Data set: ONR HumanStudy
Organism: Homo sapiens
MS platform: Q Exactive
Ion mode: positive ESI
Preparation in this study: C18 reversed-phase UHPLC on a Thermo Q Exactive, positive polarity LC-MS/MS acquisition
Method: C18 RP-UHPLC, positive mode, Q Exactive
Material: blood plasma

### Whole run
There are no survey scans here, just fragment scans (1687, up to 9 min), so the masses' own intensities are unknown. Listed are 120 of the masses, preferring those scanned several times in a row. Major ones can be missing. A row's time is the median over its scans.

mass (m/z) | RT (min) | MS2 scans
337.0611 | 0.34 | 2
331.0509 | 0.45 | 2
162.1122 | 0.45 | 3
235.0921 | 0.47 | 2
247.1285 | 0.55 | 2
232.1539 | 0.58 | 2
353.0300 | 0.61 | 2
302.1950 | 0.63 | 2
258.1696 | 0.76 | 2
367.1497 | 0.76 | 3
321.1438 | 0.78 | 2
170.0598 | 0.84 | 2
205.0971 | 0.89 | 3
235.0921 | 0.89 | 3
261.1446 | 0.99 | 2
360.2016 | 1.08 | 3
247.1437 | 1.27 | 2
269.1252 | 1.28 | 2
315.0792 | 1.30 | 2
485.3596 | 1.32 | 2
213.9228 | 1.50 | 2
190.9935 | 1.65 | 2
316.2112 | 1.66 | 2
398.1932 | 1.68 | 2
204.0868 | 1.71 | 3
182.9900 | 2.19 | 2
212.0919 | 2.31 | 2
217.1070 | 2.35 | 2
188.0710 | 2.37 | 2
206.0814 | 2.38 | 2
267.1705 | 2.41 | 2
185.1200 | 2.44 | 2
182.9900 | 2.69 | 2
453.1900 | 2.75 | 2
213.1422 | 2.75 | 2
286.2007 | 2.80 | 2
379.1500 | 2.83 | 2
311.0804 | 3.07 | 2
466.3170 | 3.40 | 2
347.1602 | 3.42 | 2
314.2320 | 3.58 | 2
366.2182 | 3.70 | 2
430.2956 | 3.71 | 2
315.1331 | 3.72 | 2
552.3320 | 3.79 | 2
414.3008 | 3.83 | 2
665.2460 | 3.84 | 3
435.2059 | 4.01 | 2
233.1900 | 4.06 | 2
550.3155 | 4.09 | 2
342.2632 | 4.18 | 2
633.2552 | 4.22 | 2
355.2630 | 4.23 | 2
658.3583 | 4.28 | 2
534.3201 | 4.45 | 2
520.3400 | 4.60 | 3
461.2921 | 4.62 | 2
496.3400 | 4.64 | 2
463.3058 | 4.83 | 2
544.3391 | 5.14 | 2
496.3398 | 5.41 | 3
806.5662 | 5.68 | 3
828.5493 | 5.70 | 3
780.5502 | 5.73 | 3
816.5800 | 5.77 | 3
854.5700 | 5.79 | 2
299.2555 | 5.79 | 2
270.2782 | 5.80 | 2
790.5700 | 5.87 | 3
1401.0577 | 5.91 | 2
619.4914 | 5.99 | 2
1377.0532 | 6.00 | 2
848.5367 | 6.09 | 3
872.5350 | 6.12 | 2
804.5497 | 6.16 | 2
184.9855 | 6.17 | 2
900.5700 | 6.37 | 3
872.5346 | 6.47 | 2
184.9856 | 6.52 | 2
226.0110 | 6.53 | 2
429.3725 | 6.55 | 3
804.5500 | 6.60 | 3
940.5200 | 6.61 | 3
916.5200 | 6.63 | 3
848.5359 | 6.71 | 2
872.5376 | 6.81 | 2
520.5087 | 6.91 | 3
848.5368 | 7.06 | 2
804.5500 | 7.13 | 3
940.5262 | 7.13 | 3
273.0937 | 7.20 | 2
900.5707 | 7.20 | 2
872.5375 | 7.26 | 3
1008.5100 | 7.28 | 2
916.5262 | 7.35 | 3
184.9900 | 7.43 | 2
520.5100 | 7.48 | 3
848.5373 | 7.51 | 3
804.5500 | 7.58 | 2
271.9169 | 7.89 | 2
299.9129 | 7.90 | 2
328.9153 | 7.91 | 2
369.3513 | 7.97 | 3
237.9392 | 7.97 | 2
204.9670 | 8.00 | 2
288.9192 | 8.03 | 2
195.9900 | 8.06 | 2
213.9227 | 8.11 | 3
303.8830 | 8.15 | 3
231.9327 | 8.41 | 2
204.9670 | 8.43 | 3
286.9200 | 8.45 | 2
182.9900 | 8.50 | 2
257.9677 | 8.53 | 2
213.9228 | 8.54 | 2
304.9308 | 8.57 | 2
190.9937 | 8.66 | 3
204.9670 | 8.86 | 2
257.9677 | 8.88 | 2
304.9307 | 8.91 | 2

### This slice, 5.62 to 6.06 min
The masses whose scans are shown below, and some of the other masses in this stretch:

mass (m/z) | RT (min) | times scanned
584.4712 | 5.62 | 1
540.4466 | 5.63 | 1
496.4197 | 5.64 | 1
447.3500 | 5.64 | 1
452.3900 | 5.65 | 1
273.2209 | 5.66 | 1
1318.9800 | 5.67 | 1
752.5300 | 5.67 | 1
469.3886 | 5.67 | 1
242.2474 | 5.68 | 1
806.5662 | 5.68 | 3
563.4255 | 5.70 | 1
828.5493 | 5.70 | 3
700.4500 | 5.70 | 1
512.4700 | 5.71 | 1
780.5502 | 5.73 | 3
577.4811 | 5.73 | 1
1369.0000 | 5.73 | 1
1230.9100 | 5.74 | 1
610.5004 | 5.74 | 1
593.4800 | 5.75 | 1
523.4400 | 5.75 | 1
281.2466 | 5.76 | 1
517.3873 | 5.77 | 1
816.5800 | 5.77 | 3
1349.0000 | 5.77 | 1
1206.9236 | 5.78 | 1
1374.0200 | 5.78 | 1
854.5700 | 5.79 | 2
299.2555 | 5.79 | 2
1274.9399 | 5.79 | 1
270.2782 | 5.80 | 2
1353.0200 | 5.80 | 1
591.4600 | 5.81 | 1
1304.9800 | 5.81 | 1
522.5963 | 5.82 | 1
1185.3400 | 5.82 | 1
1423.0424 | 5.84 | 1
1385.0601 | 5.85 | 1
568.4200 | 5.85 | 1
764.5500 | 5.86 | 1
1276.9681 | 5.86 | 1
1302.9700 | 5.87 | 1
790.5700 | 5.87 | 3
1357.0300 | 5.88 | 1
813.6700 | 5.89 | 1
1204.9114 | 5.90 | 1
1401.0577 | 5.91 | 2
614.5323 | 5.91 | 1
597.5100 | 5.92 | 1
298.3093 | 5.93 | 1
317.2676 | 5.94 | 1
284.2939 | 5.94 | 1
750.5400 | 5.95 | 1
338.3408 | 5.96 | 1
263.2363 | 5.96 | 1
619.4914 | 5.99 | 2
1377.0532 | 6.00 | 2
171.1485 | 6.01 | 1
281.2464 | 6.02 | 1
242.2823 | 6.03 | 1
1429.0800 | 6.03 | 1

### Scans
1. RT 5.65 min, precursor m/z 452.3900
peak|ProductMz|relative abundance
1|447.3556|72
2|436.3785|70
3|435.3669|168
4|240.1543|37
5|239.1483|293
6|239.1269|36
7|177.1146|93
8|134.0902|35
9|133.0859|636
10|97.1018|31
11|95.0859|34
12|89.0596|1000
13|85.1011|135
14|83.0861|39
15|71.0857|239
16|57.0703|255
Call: Fragments with one fitting formula: 89.0596 C4H9O2+, 85.1011 C6H13+, 71.0857 C5H11+, 57.0703 C4H9+. Possible markers: 89.0596 (polyethylene glycol unit).

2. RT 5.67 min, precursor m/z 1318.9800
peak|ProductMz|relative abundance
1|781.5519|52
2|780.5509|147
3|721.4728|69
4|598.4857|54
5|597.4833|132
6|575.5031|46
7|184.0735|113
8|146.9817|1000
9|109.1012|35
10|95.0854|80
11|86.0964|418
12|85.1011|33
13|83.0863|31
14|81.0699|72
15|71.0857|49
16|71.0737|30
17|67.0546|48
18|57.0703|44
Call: Fragments with one fitting formula: 95.0854 C7H11+, 86.0964 C5H12N+, 81.0699 C6H9+.

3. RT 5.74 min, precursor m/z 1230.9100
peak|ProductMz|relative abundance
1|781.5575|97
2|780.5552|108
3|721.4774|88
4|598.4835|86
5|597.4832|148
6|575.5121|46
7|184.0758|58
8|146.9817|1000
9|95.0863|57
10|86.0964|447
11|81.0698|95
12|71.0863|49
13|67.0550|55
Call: Fragments with one fitting formula: 95.0863 C7H11+, 86.0964 C5H12N+, 81.0698 C6H9+, 67.0550 C5H7+.

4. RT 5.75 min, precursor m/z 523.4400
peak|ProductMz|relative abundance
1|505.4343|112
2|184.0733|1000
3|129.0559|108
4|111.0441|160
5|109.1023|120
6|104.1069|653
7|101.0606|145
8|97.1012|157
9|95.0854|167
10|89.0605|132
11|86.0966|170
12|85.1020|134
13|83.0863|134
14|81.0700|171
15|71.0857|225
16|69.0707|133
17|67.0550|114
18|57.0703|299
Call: Fragments with one fitting formula: 104.1069 C5H14NO+, 101.0606 C5H9O2+, 97.1012 C7H13+, 95.0854 C7H11+, 89.0605 C4H9O2+, 86.0966 C5H12N+, 85.1020 C6H13+, 83.0863 C6H11+, 81.0700 C6H9+, 71.0857 C5H11+, 69.0707 C5H9+, 67.0550 C5H7+, 57.0703 C4H9+. Possible markers: 104.1069 (choline).

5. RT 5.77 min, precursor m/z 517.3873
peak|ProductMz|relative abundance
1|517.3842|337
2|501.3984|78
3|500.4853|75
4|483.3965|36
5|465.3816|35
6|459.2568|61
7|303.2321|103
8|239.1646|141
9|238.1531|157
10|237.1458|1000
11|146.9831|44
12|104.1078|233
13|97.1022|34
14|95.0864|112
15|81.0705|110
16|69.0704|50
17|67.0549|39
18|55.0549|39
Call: Likely formula C30H54O5 ([M+Na]+, ion C30H54NaO5+). This scan alone may not settle the call.
Peak assignments: 517.3842 C30H54NaO5+ (precursor); 303.2321 C20H31O2+; 239.1646 C14H23O3+; 237.1458 C12H22NaO3+; 95.0864 C7H11+; 81.0705 C6H9+; 69.0704 C5H9+

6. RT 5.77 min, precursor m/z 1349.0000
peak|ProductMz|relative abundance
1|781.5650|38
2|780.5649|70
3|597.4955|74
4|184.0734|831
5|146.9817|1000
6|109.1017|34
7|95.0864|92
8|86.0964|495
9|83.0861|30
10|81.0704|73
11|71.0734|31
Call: Fragments with one fitting formula: 95.0864 C7H11+, 86.0964 C5H12N+, 81.0704 C6H9+.

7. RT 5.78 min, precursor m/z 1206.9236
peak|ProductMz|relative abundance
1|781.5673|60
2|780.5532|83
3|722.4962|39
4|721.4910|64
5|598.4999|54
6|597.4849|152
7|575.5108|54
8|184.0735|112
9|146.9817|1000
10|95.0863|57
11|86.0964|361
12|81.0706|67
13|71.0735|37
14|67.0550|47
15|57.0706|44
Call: Fragments with one fitting formula: 95.0863 C7H11+, 86.0964 C5H12N+, 81.0706 C6H9+.

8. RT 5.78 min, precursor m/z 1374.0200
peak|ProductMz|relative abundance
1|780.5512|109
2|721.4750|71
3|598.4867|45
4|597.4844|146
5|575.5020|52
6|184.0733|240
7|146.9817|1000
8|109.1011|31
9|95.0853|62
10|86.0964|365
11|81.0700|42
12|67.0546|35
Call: Fragments with one fitting formula: 95.0853 C7H11+, 86.0964 C5H12N+.

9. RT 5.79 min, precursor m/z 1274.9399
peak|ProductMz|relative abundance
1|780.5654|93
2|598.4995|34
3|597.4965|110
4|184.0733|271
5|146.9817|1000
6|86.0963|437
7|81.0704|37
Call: Ion formula probably C70H132NO18+. Another ion of the same compound would help confirm this. Some main peaks are unassigned, so the spectrum may be mixed.

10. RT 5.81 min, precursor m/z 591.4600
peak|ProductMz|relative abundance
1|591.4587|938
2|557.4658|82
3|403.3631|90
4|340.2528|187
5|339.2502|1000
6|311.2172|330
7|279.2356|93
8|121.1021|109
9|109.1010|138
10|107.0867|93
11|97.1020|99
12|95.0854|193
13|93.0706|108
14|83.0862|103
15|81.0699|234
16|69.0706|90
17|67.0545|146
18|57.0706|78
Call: Ion formula probably C36H63O6+. This scan alone may not settle the call.

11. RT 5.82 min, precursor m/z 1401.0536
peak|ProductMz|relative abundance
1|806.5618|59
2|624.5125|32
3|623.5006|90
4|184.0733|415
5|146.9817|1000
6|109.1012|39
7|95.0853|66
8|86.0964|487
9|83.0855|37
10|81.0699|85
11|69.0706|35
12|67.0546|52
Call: Fragments with one fitting formula: 95.0853 C7H11+, 86.0964 C5H12N+, 81.0699 C6H9+, 67.0546 C5H7+.

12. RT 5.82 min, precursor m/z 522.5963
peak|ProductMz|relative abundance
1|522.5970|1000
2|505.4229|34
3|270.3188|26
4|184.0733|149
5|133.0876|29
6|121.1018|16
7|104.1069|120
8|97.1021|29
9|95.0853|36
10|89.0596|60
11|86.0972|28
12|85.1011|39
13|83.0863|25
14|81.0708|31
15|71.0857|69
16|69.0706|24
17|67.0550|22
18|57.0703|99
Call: Fragments with one fitting formula: 121.1018 C9H13+, 104.1069 C5H14NO+, 97.1021 C7H13+, 95.0853 C7H11+, 89.0596 C4H9O2+, 86.0972 C5H12N+, 85.1011 C6H13+, 83.0863 C6H11+, 81.0708 C6H9+, 71.0857 C5H11+, 69.0706 C5H9+, 67.0550 C5H7+, 57.0703 C4H9+. Possible markers: 104.1069 (choline), 89.0596 (polyethylene glycol unit).

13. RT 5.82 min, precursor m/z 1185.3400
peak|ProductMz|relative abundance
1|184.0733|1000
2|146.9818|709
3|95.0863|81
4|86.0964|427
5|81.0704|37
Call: Fragments with one fitting formula: 95.0863 C7H11+, 86.0964 C5H12N+.

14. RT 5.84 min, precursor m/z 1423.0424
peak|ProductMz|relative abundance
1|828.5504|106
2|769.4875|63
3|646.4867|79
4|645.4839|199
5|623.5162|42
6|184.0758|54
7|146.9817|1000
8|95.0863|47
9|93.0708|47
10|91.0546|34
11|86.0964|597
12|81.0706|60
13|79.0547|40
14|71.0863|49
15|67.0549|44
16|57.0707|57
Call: Fragments with one fitting formula: 86.0964 C5H12N+, 81.0706 C6H9+, 57.0707 C4H9+.

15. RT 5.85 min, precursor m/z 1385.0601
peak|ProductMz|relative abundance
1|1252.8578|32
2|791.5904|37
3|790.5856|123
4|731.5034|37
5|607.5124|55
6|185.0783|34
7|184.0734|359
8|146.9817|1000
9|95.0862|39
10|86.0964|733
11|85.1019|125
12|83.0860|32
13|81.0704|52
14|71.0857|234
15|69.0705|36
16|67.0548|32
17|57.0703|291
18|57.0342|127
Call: Fragments with one fitting formula: 86.0964 C5H12N+, 85.1019 C6H13+, 81.0704 C6H9+, 71.0857 C5H11+, 57.0703 C4H9+, 57.0342 C3H5O+.

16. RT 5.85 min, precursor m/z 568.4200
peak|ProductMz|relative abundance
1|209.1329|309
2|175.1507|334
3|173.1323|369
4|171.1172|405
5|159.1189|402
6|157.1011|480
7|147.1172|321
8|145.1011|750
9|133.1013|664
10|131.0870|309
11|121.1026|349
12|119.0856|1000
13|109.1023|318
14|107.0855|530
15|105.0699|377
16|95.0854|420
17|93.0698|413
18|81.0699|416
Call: Ion formula probably C30H59NNaO7+. Another ion of the same compound would help confirm this.
Peak assignments: 209.1329 C16H17+; 173.1323 C13H17+; 171.1172 C13H15+; 157.1011 C12H13+; 147.1172 C11H15+; 145.1011 C11H13+; 133.1013 C10H13+; 119.0856 C9H11+; 107.0855 C8H11+; 105.0699 C8H9+; 95.0854 C7H11+; 93.0698 C7H9+; 81.0699 C6H9+

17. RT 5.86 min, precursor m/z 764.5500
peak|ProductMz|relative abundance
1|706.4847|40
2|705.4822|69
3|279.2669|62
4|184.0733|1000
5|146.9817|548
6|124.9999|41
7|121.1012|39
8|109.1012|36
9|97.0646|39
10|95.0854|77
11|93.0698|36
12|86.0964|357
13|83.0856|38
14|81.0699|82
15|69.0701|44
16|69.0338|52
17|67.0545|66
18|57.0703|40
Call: Ion formula probably C42H80NNaO7P+.
Peak assignments: 705.4822 C39H71NaO7P+ (C3H9N lost); 146.9817 C2H5NaO4P+; 95.0854 C7H11+; 86.0964 C5H12N+; 81.0699 C6H9+; 69.0701 C5H9+; 69.0338 C4H5O+; 67.0545 C5H7+; 57.0703 C4H9+

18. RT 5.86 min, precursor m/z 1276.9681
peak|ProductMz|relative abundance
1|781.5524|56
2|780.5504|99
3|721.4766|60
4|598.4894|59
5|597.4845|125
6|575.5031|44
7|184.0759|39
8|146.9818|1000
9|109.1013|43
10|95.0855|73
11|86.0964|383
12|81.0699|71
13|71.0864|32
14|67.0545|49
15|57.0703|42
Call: Fragments with one fitting formula: 95.0855 C7H11+, 86.0964 C5H12N+, 81.0699 C6H9+.

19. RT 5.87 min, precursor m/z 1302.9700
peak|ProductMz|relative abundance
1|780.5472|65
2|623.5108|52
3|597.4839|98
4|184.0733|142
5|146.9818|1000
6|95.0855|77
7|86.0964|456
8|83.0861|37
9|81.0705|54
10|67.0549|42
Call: Composition C72H136NO18+; not identified further. Another ion of the same compound would help confirm this. Some main peaks are unassigned, so the spectrum may be mixed.

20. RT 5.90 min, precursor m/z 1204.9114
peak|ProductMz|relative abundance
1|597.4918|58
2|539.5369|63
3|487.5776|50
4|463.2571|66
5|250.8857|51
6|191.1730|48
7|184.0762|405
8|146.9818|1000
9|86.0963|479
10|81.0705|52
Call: Fragments with one fitting formula: 86.0963 C5H12N+, 81.0705 C6H9+.

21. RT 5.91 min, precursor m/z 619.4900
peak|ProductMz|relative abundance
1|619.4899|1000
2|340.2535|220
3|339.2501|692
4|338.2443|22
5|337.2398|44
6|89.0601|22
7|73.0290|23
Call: Ion formula probably C36H68NaO6+.
Peak assignments: 619.4899 C36H68NaO6+ (precursor); 339.2501 C18H36NaO4+

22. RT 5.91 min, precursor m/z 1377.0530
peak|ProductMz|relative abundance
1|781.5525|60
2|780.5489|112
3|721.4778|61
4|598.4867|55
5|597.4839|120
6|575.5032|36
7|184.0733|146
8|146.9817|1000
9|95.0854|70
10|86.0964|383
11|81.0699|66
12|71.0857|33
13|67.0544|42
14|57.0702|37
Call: Fragments with one fitting formula: 95.0854 C7H11+, 86.0964 C5H12N+, 81.0699 C6H9+.

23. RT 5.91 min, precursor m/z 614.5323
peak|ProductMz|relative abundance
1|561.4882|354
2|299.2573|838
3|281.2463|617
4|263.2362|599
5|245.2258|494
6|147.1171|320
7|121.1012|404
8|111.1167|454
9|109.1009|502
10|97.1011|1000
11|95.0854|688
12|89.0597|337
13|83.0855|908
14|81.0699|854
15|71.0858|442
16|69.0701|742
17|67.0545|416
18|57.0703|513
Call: Ion formula probably C36H72NO6+.
Peak assignments: 561.4882 C36H65O4+ (2 H2O + NH3 lost); 299.2573 C18H35O3+; 281.2463 C18H33O2+; 263.2362 C18H31O+; 245.2258 C18H29+; 147.1171 C11H15+; 121.1012 C9H13+; 111.1167 C8H15+; 109.1009 C8H13+; 97.1011 C7H13+; 95.0854 C7H11+; 83.0855 C6H11+; 81.0699 C6H9+; 71.0858 C5H11+; 69.0701 C5H9+; 67.0545 C5H7+; 57.0703 C4H9+

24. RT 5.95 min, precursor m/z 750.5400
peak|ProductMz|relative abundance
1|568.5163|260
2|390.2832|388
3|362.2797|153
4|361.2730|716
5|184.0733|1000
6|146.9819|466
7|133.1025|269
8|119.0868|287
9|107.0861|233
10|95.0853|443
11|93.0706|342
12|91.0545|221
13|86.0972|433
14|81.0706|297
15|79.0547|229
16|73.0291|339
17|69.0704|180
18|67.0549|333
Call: Ion formula probably C43H77NO7P+. This scan alone may not settle the call.
Peak assignments: 362.2797 C19H41NO3P+; 361.2730 C23H37O3+; 184.0733 C5H15NO4P+; 107.0861 C8H11+; 95.0853 C7H11+; 93.0706 C7H9+; 91.0545 C7H7+; 86.0972 C5H12N+; 81.0706 C6H9+; 79.0547 C6H7+; 73.0291 C3H5O2+; 69.0704 C5H9+; 67.0549 C5H7+

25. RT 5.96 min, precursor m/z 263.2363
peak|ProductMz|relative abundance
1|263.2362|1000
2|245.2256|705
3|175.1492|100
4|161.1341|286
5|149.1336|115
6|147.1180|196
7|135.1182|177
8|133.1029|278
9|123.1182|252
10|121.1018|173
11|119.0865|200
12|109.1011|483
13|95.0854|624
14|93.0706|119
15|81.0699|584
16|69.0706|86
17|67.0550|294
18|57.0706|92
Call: Composition C18H31O+; not identified further.
Peak assignments: 263.2362 C18H31O+ (precursor); 245.2256 C18H29+ (H2O lost); 121.1018 C9H13+; 109.1011 C8H13+; 95.0854 C7H11+; 93.0706 C7H9+; 81.0699 C6H9+; 69.0706 C5H9+; 67.0550 C5H7+; 57.0706 C4H9+

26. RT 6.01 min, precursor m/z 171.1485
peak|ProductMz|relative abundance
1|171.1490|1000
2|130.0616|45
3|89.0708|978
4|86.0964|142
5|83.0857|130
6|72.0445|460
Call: Likely formula C9H18N2O ([M+H]+, ion C9H19N2O+).
Peak assignments: 171.1490 C9H19N2O+ (precursor); 89.0708 C3H9N2O+ (C6H10 lost); 86.0964 C5H12N+ (C4H7NO lost); 83.0857 C6H11+ (C3H8N2O lost); 72.0445 C3H6NO+ (C6H13N lost)
Possible structures for C9H18N2O [M+H]+ (probability): 3-Cyclohexyl-1,1-dimethylurea, CN(C)C(=O)NC1CCCCC1 0.30; not listed 0.70

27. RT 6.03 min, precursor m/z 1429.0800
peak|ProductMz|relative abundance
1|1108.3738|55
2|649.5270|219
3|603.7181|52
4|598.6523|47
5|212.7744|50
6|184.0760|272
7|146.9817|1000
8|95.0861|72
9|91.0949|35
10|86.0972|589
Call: Fragments with one fitting formula: 95.0861 C7H11+, 86.0972 C5H12N+.

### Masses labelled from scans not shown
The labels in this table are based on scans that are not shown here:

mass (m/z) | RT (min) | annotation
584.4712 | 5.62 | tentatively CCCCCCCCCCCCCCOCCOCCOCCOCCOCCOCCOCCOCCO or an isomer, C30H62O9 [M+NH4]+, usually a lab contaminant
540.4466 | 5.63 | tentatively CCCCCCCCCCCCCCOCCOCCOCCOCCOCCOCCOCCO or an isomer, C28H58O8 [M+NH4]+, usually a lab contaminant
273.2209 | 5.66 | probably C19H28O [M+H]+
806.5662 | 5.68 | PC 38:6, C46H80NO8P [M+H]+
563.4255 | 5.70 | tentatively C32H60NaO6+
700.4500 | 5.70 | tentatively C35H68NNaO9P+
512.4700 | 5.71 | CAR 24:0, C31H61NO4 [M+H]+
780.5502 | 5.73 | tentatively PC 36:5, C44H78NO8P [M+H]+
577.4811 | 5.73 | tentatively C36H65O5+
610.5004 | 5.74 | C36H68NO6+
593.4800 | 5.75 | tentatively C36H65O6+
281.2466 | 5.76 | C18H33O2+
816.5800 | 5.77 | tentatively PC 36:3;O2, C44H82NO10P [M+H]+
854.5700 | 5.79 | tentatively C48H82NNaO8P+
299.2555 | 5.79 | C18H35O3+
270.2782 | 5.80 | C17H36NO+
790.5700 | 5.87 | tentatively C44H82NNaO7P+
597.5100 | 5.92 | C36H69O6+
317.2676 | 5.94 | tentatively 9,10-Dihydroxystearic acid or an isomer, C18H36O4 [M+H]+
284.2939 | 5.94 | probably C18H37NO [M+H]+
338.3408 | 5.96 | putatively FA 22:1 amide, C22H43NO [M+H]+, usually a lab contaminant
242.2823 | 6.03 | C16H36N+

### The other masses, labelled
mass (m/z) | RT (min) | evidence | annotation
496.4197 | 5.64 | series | probably an ethoxylated polymer, in a series 44.026 Da apart in neutral mass
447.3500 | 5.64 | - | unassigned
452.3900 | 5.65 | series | probably an ethoxylated polymer, in a series 44.026 Da apart in neutral mass
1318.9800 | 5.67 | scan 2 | unassigned
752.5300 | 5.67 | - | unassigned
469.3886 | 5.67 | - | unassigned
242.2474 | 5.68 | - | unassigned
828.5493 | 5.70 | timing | probably [M+Na]+ of the molecule that gives 806.5662 (PC 38:6)
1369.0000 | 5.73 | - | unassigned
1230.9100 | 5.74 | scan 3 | unassigned
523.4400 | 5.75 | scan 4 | unassigned
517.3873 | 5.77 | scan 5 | probably C30H54O5 [M+Na]+
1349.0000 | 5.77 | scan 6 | unassigned
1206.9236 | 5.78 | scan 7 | unassigned
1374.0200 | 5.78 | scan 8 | unassigned
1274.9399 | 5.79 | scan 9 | tentatively C70H132NO18+ (the spectrum may be mixed)
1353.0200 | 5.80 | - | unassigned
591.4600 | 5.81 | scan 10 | tentatively C36H63O6+
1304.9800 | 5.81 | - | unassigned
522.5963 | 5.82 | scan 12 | unassigned
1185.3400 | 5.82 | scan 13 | unassigned
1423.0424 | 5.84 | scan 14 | unassigned
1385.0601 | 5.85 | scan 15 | unassigned
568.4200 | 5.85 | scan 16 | tentatively C30H59NNaO7+
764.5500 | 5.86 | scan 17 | tentatively C42H80NNaO7P+
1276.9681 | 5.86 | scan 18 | unassigned
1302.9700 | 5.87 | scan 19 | probably C72H136NO18+ (the spectrum may be mixed)
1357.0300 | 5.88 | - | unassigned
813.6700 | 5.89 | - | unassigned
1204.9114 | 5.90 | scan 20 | unassigned
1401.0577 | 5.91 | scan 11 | unassigned
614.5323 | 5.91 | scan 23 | tentatively C36H72NO6+
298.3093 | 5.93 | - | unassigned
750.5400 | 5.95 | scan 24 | tentatively C43H77NO7P+
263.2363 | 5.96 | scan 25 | C18H31O+
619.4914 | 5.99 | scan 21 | tentatively C36H68NaO6+
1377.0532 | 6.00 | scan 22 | unassigned
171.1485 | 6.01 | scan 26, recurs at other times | probably C9H18N2O [M+H]+ (perhaps background, or a peak's tail)
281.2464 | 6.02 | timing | probably [M+H-2H2O]+ of the molecule that gives 317.2676 (tentatively 9,10-Dihydroxystearic acid or an isomer)
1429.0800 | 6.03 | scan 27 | unassigned

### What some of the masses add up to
- At 5.68 min, 2 masses probably come from one molecule, PC 38:6 (C46H80NO8P): 806.5662 [M+H]+ and 828.5493 [M+Na]+.
- At 5.94 min, 2 masses probably come from one molecule, tentatively 9,10-Dihydroxystearic acid or an isomer (C18H36O4): 317.2676 [M+H]+ and 281.2464 [M+H-2H2O]+.